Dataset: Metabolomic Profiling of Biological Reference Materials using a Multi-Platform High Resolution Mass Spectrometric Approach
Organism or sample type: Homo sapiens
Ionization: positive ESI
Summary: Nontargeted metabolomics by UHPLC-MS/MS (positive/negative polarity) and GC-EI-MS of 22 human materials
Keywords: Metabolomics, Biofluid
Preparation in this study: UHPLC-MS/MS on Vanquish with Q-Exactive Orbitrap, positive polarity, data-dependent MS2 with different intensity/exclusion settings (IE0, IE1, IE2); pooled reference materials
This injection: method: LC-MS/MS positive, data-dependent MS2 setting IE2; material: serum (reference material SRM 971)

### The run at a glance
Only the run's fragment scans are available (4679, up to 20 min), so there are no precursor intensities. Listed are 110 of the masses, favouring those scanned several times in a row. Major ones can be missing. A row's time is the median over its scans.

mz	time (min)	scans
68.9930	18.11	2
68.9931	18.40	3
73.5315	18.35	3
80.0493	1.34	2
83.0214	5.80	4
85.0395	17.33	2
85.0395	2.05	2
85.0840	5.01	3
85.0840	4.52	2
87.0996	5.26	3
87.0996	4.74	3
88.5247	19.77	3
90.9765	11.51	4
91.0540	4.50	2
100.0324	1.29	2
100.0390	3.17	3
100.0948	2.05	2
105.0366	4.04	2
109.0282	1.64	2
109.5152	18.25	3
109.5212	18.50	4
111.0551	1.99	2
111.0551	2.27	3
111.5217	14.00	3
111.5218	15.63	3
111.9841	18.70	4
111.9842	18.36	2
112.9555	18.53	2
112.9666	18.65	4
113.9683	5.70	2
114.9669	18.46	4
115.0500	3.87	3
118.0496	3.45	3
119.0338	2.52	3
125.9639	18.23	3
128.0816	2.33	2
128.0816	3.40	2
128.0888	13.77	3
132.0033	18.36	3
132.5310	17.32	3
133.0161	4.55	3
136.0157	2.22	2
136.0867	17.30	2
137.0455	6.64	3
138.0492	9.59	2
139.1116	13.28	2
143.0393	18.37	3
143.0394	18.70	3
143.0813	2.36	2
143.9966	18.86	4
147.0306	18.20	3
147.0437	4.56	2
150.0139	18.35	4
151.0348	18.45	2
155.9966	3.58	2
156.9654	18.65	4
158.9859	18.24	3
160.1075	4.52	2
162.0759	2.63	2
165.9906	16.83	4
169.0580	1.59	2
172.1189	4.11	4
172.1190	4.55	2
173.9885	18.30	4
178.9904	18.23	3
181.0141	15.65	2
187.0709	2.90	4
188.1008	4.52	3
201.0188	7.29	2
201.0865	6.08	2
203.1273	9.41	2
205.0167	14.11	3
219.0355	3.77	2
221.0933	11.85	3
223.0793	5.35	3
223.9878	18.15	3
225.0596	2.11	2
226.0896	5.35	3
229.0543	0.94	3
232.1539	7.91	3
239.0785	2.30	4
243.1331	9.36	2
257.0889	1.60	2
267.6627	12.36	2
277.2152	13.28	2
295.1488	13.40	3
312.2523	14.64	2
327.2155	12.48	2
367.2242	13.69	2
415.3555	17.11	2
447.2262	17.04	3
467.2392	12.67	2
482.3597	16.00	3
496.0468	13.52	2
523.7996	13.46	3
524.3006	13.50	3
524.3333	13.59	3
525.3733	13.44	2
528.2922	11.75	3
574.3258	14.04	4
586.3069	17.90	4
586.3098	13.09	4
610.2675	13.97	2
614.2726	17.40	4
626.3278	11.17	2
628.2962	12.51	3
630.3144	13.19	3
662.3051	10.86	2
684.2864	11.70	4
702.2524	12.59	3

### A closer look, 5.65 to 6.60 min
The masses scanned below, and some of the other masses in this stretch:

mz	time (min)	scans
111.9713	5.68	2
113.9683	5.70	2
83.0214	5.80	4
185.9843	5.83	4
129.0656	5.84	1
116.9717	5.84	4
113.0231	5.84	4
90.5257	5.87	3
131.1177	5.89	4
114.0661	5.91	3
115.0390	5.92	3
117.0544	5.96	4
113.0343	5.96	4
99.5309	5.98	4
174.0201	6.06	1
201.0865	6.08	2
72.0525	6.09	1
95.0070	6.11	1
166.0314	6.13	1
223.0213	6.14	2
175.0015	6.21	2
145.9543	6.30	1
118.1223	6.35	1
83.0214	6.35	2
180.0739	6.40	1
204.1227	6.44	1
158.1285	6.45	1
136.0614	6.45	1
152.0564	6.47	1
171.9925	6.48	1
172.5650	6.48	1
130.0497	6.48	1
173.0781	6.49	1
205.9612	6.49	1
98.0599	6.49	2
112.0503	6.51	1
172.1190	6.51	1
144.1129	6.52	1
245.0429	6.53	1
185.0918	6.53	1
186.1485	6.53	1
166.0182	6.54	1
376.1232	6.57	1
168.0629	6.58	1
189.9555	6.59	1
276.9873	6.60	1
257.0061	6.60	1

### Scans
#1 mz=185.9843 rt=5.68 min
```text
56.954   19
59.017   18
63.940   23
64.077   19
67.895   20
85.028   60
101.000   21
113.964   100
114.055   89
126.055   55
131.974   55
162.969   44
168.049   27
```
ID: Likely iron adduct ion: FeC5H8NO3+. This scan alone may not settle the call.

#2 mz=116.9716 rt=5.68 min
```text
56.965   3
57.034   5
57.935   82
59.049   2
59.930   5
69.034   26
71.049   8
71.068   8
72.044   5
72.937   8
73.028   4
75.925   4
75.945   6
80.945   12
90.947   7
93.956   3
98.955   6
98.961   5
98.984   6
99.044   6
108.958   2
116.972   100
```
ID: Reads as inorganic or metal-containing ion.

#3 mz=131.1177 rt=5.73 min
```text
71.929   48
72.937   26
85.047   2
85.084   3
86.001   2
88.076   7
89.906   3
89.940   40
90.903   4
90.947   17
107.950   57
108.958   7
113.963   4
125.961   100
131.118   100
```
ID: The ion is C6H15N2O+. Some main peaks are unassigned, so the spectrum may be mixed.

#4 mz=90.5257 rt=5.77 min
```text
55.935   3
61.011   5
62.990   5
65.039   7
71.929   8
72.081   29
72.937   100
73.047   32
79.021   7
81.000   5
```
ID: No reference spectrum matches. Formula: undetermined.

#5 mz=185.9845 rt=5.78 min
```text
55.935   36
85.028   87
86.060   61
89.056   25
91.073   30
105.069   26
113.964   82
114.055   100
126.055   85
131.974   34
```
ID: Likely iron adduct ion: FeC5H8NO3+. This scan alone may not settle the call.

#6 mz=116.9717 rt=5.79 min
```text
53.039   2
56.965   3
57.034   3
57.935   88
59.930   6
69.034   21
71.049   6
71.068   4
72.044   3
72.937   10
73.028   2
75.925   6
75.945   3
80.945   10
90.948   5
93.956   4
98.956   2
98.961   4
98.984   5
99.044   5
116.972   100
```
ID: Reads as inorganic or metal-containing ion.

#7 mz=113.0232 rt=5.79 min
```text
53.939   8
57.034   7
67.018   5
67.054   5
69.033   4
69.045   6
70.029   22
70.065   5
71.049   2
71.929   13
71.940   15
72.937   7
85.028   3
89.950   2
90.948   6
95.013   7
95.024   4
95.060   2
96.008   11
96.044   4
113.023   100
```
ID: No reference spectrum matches. Formula: undetermined. Neutral losses: H2O to 95.013, CO to 85.028, CO2 to 69.033, CH2O2 to 67.018. By mass alone: 95.013 C5H3O2+, 85.028 C4H5O2+, 69.033 C4H5O+, 67.018 C4H3O+, 57.034 C3H5O+.

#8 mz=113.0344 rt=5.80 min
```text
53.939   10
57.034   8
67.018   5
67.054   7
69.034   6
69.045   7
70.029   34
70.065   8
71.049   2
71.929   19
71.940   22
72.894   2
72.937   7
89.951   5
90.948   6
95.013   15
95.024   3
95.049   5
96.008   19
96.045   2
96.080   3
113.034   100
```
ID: Likely formula C4H4N2O2 ([M+H]+, ion C4H5N2O2+).

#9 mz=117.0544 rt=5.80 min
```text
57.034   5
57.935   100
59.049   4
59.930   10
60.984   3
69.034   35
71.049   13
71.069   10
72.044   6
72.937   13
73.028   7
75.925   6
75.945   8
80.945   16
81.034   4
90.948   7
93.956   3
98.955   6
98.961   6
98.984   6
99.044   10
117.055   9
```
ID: Likely formula C5H8O3 ([M+H]+, ion C5H9O3+).

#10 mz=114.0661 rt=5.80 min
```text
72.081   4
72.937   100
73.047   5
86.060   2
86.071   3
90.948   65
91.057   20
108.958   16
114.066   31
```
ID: Tentative composition C4H8N3O+. This spectrum alone may not be enough to confirm it. Some main peaks are unassigned, so the spectrum may be mixed.

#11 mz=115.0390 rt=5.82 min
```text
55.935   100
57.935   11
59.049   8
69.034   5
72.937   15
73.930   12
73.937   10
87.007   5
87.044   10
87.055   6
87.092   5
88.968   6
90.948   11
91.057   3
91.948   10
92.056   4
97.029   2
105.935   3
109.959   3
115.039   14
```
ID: The ion is C5H7O3+. This scan alone may not settle the call. Some main peaks are unassigned, so the spectrum may be mixed.

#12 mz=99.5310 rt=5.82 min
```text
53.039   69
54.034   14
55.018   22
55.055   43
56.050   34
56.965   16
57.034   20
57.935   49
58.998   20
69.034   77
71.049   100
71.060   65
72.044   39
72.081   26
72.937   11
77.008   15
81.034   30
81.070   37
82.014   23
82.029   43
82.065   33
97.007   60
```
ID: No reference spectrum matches. Formula: undetermined.

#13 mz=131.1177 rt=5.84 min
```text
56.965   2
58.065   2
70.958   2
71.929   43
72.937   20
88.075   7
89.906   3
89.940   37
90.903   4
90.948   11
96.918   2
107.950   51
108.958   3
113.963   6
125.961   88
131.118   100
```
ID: The ion is C6H15N2O+. Some main peaks are unassigned, so the spectrum may be mixed.

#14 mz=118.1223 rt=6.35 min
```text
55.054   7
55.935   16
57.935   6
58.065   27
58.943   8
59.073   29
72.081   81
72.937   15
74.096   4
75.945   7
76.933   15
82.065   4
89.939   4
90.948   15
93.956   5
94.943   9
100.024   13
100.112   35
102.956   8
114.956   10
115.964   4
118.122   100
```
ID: The ion is C6H16NO+.
Fragment ions:
55.054 C4H7+
58.065 C3H8N+ loss of C3H8O
72.081 C4H10N+ loss of C2H6O
74.096 C4H12N+ loss of C2H4O
100.112 C6H14N+ loss of H2O
118.122 C6H16NO+ (precursor)
Structure candidates for C6H15NO [M+H]+, most likely first:
N,N-Diethylethanolamine, CCN(CC)CCO: 0.27
other: 0.73

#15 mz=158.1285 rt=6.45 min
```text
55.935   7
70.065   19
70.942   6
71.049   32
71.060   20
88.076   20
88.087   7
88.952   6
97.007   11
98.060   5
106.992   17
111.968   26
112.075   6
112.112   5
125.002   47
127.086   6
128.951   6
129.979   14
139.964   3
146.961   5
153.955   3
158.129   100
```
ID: The ion is C7H16N3O+. May be an in-source fragment.

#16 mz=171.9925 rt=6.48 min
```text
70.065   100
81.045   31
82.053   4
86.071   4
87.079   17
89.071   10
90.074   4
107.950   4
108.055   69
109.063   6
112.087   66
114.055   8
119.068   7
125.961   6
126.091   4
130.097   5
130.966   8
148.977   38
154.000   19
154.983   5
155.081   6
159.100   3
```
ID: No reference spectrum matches. Formula: undetermined.

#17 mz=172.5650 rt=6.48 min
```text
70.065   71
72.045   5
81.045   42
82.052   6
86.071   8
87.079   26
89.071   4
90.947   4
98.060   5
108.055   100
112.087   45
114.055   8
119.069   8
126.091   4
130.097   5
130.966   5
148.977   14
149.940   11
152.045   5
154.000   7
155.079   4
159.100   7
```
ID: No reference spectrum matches. Formula: undetermined.

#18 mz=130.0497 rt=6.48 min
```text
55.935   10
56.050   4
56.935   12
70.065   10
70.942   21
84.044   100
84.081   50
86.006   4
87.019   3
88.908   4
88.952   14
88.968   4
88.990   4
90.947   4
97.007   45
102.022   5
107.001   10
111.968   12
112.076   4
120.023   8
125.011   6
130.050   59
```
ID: The ion is C5H8NO3+.

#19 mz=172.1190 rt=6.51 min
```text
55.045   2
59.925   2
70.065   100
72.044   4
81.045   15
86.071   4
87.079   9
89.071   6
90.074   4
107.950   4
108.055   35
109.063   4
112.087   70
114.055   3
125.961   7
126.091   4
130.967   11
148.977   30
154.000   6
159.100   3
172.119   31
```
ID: Likely formula C6H13N5O ([M+H]+, ion C6H14N5O+).
Fragment ions:
70.065 C4H8N+
81.045 C4H5N2+ loss of C2H9N3O
89.071 C3H9N2O+ loss of C3H5N3
108.055 C5H6N3+
112.087 C5H10N3+ loss of CH4N2O
172.119 C6H14N5O+ (precursor)

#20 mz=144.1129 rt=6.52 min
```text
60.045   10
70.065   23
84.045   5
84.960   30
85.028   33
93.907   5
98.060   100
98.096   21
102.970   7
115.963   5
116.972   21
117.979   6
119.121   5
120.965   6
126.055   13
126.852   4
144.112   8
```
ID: The ion is C6H14N3O+. This ion alone may not settle the call.
Fragment ions:
60.045 C2H6NO+ loss of C4H8N2
70.065 C4H8N+ loss of C2H6N2O
84.045 C4H6NO+ loss of C2H8N2
98.060 C5H8NO+ loss of CH6N2
144.112 C6H14N3O+ (precursor)

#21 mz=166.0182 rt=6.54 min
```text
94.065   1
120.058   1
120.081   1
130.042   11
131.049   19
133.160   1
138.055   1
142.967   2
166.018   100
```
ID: Tentative composition C6H10Cl2N+.
Fragment ions:
130.042 C6H9ClN+ loss of HCl
166.018 C6H10Cl2N+ (precursor)

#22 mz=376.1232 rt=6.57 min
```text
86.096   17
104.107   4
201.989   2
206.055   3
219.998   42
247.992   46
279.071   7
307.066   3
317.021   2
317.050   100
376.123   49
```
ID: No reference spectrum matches. Candidate ion formulas, none certain: C12H24N3NaO7P+ 0.65. The first would be C12H24N3O7P as [M+Na]+. If C12H24N3NaO7P+: fragment formulas: 317.050 C9H15N2NaO7P+, 279.071 C7H17N2NaO6P+, 247.992 C5H8NNaO7P+, 219.998 C4H8NNaO6P+, 86.096 C5H12N+. Neutral losses: C3H9N to 317.050.

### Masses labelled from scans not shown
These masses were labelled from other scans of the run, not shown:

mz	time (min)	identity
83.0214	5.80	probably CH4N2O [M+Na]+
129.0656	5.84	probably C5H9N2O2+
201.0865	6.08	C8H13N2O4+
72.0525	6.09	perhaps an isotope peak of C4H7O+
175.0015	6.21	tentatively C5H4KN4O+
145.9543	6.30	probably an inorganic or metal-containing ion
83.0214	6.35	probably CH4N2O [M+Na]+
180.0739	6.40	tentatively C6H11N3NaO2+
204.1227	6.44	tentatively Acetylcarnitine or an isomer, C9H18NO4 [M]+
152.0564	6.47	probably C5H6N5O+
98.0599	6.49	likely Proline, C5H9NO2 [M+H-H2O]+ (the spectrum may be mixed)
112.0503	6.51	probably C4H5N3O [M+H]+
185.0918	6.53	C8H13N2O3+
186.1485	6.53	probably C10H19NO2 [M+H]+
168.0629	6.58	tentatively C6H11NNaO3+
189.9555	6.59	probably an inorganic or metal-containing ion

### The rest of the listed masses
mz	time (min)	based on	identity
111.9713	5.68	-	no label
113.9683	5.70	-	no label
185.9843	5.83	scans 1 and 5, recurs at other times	probably an iron adduct ion (perhaps background, or a peak's tail)
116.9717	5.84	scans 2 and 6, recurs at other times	probably an inorganic or metal-containing ion (perhaps background, or a peak's tail)
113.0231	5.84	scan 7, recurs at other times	no label (perhaps background, or a peak's tail)
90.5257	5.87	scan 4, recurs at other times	no label (perhaps background, or a peak's tail)
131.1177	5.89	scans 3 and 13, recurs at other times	probably C6H15N2O+ (the spectrum may be mixed) (perhaps background, or a peak's tail)
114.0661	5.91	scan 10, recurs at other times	tentatively C4H8N3O+ (the spectrum may be mixed) (perhaps background, or a peak's tail)
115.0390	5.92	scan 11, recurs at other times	probably C5H7O3+ (the spectrum may be mixed) (perhaps background, or a peak's tail)
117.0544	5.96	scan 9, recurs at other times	probably C5H8O3 [M+H]+ (perhaps background, or a peak's tail)
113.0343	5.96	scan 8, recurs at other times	probably C4H4N2O2 [M+H]+ (perhaps background, or a peak's tail)
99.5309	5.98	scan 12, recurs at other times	no label (perhaps background, or a peak's tail)
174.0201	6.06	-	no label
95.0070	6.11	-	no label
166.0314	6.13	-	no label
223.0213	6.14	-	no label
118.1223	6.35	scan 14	C6H16NO+
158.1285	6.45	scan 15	probably C7H16N3O+
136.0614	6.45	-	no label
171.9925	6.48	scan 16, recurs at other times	no label (perhaps background, or a peak's tail)
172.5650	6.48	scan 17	no label
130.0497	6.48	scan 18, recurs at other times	probably C5H8NO3+ (perhaps background, or a peak's tail)
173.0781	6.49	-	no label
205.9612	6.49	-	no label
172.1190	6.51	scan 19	probably C6H13N5O [M+H]+
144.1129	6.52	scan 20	probably C6H14N3O+
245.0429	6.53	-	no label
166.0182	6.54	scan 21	tentatively C6H10Cl2N+
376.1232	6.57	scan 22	no label
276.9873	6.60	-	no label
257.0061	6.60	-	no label